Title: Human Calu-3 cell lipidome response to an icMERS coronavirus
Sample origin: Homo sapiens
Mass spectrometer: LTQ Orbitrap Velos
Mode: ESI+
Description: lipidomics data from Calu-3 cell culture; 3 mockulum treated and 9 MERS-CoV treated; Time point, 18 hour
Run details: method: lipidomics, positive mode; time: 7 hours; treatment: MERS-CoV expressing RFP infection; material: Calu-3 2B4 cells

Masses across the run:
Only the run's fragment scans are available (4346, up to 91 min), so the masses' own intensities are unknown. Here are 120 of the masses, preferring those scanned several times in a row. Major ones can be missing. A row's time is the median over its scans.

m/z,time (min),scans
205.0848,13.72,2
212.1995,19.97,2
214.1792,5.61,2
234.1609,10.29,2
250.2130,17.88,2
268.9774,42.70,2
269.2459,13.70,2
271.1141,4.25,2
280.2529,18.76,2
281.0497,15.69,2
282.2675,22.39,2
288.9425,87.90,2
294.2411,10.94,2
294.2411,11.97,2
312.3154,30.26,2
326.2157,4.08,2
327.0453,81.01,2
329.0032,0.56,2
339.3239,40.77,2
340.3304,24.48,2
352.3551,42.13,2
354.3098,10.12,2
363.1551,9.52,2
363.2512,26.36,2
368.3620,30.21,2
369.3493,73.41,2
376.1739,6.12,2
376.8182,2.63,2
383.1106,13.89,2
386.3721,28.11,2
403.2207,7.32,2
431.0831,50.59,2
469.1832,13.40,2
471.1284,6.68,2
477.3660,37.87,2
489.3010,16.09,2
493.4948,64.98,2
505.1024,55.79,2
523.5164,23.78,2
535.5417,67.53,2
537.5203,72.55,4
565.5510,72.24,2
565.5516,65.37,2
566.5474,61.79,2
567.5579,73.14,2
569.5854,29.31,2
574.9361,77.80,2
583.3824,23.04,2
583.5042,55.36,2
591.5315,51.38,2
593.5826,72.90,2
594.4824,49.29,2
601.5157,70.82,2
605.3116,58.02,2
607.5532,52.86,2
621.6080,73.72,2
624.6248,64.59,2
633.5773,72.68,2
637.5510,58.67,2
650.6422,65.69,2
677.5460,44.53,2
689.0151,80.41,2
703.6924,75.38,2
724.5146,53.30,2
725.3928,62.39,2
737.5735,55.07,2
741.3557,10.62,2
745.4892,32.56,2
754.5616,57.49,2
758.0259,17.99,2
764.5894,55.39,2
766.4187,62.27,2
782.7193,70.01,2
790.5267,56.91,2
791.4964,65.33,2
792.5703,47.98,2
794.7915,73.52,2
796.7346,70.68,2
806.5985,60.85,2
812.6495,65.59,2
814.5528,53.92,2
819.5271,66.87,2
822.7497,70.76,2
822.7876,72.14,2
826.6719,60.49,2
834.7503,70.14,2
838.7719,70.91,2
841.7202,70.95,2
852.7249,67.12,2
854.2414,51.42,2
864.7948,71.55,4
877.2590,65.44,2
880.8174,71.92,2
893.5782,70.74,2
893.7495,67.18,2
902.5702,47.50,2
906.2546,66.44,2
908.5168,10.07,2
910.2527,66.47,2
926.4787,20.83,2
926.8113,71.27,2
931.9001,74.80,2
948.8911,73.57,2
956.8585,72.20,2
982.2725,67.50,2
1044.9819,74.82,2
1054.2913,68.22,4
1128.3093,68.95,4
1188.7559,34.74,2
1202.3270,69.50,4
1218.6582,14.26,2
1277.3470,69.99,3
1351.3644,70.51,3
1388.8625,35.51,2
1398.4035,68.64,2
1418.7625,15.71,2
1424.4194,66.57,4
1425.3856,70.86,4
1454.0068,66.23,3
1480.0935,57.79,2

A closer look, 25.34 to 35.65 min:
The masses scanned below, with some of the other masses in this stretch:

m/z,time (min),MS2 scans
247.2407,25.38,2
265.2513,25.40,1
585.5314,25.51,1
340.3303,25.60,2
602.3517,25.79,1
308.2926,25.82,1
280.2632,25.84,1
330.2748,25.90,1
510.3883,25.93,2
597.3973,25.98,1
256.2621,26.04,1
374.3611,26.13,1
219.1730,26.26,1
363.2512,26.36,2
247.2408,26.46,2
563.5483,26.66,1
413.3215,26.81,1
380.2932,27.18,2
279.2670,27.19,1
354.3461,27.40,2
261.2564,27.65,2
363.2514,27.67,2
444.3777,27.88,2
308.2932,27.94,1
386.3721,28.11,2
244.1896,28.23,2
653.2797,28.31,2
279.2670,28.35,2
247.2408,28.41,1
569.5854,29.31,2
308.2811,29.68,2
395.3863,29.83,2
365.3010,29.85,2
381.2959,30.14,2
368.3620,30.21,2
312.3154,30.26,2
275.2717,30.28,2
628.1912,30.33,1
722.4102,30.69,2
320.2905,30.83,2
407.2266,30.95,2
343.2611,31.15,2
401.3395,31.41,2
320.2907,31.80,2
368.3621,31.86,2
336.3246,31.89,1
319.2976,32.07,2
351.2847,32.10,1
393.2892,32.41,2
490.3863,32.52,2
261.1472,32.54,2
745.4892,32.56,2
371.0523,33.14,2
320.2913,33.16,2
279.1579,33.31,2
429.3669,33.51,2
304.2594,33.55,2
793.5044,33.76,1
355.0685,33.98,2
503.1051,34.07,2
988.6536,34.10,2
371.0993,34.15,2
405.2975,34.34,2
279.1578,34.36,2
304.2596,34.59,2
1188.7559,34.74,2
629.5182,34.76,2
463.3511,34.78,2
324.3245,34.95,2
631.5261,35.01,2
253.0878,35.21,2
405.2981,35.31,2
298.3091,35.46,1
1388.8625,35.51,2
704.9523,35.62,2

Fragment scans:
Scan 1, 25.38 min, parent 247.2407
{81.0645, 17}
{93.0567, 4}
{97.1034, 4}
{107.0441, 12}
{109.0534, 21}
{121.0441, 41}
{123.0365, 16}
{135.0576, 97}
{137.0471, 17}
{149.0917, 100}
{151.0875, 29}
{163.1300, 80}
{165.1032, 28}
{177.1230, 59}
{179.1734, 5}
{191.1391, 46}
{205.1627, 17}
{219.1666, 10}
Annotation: Composition C18H31+; not identified further. A better scan would help confirm this. Much of the strong signal is not assigned to this ion.

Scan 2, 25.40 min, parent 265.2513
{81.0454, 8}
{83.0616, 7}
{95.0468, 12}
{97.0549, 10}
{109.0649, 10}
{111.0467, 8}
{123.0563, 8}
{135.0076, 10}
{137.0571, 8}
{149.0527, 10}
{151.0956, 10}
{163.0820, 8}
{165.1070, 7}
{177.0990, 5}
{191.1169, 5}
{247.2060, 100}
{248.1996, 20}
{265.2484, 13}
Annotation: Composition C18H33O+; not identified further. A better scan would help confirm this. Much of the strong signal is not assigned to this ion.

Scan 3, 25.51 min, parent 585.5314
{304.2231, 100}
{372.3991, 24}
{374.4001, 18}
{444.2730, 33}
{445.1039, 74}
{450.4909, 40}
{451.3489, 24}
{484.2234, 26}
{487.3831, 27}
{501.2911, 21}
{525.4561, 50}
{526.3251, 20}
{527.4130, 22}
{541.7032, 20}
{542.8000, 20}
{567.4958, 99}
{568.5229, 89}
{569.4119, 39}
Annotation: Composition C36H70N2NaO2+; not identified further. Another ion of the same compound would help confirm this.

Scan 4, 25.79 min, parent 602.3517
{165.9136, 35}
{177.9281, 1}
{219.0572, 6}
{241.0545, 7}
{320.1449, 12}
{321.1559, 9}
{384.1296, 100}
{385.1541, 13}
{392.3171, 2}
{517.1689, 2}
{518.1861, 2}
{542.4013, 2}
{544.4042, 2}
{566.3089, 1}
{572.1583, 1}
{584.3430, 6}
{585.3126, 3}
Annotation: Ion formula probably C34H49N3NaO5+. A better scan would help confirm this.

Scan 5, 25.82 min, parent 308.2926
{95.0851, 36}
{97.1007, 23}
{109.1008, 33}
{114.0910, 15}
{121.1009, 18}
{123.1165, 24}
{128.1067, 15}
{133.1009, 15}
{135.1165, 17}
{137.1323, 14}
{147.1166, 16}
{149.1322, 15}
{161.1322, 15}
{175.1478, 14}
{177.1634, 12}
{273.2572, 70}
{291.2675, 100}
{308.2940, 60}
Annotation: Probably FA 20:2 amide, C20H37NO, as [M+H]+.

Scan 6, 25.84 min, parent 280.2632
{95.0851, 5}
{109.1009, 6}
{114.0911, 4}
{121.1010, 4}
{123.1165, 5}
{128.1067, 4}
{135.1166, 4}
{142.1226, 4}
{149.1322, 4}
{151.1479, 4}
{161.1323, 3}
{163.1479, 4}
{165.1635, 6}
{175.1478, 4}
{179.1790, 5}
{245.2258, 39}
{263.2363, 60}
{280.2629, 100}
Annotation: Composition C18H34NO+; not identified further. A better scan would help confirm this.

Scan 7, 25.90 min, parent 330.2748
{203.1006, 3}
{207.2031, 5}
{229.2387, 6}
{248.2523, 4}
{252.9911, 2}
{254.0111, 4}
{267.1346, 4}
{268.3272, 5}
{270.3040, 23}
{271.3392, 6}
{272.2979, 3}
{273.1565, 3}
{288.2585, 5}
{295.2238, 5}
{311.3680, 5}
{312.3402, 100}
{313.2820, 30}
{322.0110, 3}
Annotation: Elutes with scan 5, and the two masses fit one molecule, C20H37NO, as [M+H]+ there and [M+Na]+ here. That would make the ion C20H37NNaO+.

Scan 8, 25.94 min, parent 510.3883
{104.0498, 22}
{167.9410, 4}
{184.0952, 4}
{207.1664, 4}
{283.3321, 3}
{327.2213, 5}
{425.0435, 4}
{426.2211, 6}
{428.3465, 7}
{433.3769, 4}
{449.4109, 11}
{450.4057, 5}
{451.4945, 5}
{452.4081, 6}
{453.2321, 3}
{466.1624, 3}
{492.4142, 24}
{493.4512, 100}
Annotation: Ion formula probably C26H57NO6P+. A better scan would help confirm this. Much of the strong signal is not assigned to this ion.

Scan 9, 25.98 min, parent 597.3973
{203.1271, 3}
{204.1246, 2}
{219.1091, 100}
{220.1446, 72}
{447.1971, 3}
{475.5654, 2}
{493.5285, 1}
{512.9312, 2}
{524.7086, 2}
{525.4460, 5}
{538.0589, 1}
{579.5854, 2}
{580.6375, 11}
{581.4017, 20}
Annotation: Tentatively Cn1c(=O)n(Cc2cc(C(C)(C)C)c(O)c(C(C)(C)C)c2)c(=O)n(Cc2cc(C(C)(C)C)c(O)c(C(C)(C)C)c2)c1=O (C34H49N3O5, [M+NH4]+). Another ion of the same compound would help confirm this.

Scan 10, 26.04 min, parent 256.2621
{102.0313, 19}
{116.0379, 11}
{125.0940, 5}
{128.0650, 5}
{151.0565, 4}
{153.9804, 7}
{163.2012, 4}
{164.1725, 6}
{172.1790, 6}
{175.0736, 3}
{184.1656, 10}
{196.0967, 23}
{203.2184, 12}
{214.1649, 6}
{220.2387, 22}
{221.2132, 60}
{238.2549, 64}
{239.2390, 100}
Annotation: Ion formula probably C16H34NO+.

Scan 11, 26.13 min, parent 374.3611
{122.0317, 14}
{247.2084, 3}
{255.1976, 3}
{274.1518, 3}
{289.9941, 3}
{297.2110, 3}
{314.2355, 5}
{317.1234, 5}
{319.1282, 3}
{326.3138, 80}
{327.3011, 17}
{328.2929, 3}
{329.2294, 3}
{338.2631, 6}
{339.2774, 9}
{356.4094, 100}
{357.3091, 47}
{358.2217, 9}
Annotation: Ion formula probably C22H48NO3+. A better scan would help confirm this.

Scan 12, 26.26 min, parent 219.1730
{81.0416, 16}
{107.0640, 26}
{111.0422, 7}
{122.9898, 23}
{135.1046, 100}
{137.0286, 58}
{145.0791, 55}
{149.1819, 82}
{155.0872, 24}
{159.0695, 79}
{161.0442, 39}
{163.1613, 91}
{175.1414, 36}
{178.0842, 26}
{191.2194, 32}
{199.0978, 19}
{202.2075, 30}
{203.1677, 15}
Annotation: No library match. No formula scored well.

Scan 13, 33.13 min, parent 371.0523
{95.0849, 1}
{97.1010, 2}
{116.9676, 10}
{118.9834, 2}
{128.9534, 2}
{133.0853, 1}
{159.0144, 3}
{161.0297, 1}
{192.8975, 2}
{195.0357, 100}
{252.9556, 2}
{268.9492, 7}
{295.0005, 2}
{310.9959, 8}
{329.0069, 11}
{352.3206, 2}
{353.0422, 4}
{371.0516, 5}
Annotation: Likely metal adduct ion. A better scan would help confirm this.

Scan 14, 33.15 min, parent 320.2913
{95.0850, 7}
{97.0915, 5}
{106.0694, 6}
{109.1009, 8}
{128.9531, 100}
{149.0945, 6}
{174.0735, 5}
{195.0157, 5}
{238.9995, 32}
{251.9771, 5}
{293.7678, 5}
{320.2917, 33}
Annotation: Ion formula probably C19H39NNaO+. Another ion of the same compound would help confirm this. Much of the strong signal is not assigned to this ion.

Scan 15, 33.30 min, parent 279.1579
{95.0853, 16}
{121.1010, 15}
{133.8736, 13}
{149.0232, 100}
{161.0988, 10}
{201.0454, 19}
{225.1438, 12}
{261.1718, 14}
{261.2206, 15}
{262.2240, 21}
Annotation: Ion C16H23O4+, likely [M+H]+ of C16H22O4; structure open. Class: Benzene and substituted derivatives. A better scan would help confirm this.

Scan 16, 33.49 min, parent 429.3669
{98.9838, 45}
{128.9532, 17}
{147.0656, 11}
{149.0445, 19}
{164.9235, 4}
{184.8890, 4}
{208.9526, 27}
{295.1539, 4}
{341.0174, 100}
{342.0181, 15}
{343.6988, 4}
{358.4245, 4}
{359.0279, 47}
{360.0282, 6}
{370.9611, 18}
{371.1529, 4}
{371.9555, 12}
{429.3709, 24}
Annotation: Likely siloxane background ion.

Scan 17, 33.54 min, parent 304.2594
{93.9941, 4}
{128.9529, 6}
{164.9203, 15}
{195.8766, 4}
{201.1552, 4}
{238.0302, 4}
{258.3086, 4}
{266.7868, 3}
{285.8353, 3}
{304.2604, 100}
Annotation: Composition C18H35NNaO+; not identified further. Another ion of the same compound would help confirm this.

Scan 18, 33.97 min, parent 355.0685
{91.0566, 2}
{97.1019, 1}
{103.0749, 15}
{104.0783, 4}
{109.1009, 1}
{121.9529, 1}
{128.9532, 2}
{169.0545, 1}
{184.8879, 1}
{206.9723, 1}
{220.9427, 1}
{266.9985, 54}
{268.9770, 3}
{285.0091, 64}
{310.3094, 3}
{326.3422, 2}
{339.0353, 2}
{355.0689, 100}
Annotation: Likely siloxane background ion.

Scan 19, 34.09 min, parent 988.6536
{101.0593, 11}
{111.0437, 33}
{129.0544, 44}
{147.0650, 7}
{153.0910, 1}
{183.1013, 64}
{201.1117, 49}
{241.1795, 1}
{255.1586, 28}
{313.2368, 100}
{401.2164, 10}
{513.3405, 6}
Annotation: Ion formula probably C52H94NO16+.

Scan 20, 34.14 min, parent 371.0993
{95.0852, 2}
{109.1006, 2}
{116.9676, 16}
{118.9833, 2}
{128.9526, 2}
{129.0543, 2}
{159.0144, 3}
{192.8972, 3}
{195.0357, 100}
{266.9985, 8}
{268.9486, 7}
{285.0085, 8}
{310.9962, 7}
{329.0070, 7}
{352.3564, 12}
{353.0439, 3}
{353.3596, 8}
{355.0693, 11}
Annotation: Likely siloxane background ion. A better scan would help confirm this.

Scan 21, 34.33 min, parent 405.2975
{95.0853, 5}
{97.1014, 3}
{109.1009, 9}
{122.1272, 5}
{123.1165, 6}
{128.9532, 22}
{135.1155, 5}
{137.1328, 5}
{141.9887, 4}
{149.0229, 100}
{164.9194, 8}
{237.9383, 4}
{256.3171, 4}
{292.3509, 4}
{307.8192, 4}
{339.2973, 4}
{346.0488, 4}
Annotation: Ion formula probably C25H41O4+. A better scan would help confirm this.

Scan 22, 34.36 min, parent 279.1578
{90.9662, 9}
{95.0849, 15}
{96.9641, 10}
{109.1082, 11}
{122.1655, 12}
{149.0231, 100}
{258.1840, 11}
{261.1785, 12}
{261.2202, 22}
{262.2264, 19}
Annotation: Ion C16H23O4+, likely [M+H]+ of C16H22O4; structure open. Class: Benzene and substituted derivatives. A better scan would help confirm this.
Possible structures for C16H22O4 [M+H]+ (probability):
  Dibutyl phthalate, CCCCOC(=O)c1ccccc1C(=O)OCCCC 0.29
  Diisobutyl phthalate, CC(C)COC(=O)c1ccccc1C(=O)OCC(C)C 0.05
  Octyl hydrogen phthalate, CCCCCCCCOC(=O)c1ccccc1C(=O)O 0.03
  other 0.63

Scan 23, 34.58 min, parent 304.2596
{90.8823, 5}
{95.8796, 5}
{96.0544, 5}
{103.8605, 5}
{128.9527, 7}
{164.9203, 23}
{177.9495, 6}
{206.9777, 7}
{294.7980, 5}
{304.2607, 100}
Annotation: Composition C18H35NNaO+; not identified further. Another ion of the same compound would help confirm this.

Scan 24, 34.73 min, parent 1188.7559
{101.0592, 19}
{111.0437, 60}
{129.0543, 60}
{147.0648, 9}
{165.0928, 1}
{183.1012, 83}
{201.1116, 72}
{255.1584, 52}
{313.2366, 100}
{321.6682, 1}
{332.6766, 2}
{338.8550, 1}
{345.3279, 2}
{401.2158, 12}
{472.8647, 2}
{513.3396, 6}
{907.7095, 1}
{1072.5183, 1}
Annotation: Ion formula probably C63H106N5O16+. A better scan would help confirm this.

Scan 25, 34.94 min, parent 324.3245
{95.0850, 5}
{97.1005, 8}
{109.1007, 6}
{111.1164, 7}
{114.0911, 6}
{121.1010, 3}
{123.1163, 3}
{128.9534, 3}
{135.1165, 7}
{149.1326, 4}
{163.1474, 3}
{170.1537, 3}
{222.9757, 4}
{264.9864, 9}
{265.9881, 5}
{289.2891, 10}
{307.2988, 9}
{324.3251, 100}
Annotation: Tentatively the lipid FA 21:1 amide (C21H41NO, [M+H]+).

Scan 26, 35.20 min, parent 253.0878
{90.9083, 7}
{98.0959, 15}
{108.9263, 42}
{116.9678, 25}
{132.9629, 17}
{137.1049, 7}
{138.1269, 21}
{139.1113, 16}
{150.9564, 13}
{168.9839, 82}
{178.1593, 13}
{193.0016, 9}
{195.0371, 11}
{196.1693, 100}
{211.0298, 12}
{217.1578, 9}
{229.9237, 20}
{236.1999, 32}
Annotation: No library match. No formula scored well. Small ions: 139.1113 C9H15O+.

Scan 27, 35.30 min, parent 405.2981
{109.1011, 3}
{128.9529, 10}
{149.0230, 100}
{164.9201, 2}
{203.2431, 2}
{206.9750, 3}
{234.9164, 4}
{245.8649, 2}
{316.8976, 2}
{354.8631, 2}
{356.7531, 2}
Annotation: Ion formula probably C25H41O4+. Class: Benzene and substituted derivatives. A better scan would help confirm this.

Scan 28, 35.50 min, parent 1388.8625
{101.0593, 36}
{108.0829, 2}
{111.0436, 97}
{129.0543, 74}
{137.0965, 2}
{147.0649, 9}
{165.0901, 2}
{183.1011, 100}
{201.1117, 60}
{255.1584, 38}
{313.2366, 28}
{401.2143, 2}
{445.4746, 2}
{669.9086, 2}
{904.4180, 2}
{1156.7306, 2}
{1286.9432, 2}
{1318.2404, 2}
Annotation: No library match. No formula scored well. Small ions: 147.0649 C6H11O4+, 129.0543 C6H9O3+, 111.0436 C6H7O2+, 101.0593 C5H9O2+.

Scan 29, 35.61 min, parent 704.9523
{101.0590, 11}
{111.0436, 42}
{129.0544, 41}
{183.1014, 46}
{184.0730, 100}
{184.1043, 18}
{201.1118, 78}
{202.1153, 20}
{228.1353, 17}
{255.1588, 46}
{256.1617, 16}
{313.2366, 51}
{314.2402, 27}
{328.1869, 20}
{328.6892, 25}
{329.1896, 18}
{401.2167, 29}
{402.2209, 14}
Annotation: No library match. No formula scored well. Small ions: 129.0544 C6H9O3+, 111.0436 C6H7O2+.

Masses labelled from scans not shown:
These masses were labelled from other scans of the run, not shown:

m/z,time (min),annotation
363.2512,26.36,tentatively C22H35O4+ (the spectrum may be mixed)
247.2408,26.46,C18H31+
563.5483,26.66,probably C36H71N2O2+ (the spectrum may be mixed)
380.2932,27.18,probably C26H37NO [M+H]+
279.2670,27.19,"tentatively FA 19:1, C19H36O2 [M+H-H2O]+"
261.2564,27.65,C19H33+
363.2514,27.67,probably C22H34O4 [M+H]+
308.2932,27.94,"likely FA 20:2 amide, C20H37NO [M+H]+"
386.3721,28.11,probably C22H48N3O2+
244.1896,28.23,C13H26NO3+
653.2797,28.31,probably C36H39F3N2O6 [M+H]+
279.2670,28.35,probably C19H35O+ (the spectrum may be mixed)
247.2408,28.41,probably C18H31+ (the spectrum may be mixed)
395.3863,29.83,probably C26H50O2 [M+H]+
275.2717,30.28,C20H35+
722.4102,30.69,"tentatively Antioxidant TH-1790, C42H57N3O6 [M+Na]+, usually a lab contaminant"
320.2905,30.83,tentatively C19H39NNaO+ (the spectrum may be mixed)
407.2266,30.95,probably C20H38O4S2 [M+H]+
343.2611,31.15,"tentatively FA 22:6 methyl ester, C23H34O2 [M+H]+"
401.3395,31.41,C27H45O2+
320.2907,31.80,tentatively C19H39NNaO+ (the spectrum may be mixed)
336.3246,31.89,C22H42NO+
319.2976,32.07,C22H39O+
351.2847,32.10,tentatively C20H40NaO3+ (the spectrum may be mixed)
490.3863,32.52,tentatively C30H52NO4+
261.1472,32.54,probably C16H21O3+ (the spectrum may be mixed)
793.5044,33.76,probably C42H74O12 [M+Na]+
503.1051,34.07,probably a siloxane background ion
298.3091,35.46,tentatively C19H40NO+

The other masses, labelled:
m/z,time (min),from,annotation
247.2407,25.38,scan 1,probably C18H31+ (the spectrum may be mixed)
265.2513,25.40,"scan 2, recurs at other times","probably C18H33O+ (the spectrum may be mixed) (perhaps background, or a peak's tail)"
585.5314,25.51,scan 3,probably C36H70N2NaO2+
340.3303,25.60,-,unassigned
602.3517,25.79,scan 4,tentatively C34H49N3NaO5+
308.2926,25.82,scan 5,"likely FA 20:2 amide, C20H37NO [M+H]+"
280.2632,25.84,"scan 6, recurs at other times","probably C18H34NO+ (perhaps background, or a peak's tail)"
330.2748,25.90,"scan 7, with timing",probably [M+Na]+ of the molecule that gives 308.2926 (likely FA 20:2 amide)
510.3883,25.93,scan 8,tentatively C26H57NO6P+ (the spectrum may be mixed)
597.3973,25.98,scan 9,"tentatively Cn1c(=O)n(Cc2cc(C(C)(C)C)c(O)c(C(C)(C)C)c2)c(=O)n(Cc2cc(C(C)(C)C)c(O)c(C(C)(C)C)c2)c1=O, C34H49N3O5 [M+NH4]+, usually a lab contaminant"
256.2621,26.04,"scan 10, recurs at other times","tentatively C16H34NO+ (perhaps background, or a peak's tail)"
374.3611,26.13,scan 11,tentatively C22H48NO3+
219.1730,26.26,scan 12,unassigned
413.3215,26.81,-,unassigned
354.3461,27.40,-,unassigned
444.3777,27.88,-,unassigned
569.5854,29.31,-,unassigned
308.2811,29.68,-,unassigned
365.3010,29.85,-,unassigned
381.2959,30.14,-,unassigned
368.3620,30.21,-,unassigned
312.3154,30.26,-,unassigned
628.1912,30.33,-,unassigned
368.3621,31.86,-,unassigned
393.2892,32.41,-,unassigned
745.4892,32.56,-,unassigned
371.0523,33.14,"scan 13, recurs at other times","probably a metal adduct ion (perhaps background, or a peak's tail)"
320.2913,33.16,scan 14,tentatively C19H39NNaO+ (the spectrum may be mixed)
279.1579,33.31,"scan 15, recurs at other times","probably C16H22O4 [M+H]+ (perhaps background, or a peak's tail)"
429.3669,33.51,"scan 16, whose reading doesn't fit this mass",unassigned
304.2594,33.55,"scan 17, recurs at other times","probably C18H35NNaO+ (perhaps background, or a peak's tail)"
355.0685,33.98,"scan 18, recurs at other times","probably a siloxane background ion (perhaps background, or a peak's tail)"
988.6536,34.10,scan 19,tentatively C52H94NO16+
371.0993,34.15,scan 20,probably a siloxane background ion
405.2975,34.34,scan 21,tentatively C25H41O4+
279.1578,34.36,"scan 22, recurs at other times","probably C16H22O4 [M+H]+ (perhaps background, or a peak's tail)"
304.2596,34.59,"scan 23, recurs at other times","probably C18H35NNaO+ (perhaps background, or a peak's tail)"
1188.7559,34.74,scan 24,tentatively C63H106N5O16+
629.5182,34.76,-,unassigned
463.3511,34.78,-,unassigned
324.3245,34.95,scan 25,"tentatively FA 21:1 amide, C21H41NO [M+H]+, usually a lab contaminant"
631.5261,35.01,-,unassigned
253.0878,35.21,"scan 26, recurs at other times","unassigned (perhaps background, or a peak's tail)"
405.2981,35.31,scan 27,tentatively C25H41O4+
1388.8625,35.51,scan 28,unassigned
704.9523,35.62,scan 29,unassigned

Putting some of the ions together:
- At 25.82 min, 2 masses probably come from one molecule, likely FA 20:2 amide (C20H37NO): 308.2926 [M+H]+ and 330.2748 [M+Na]+.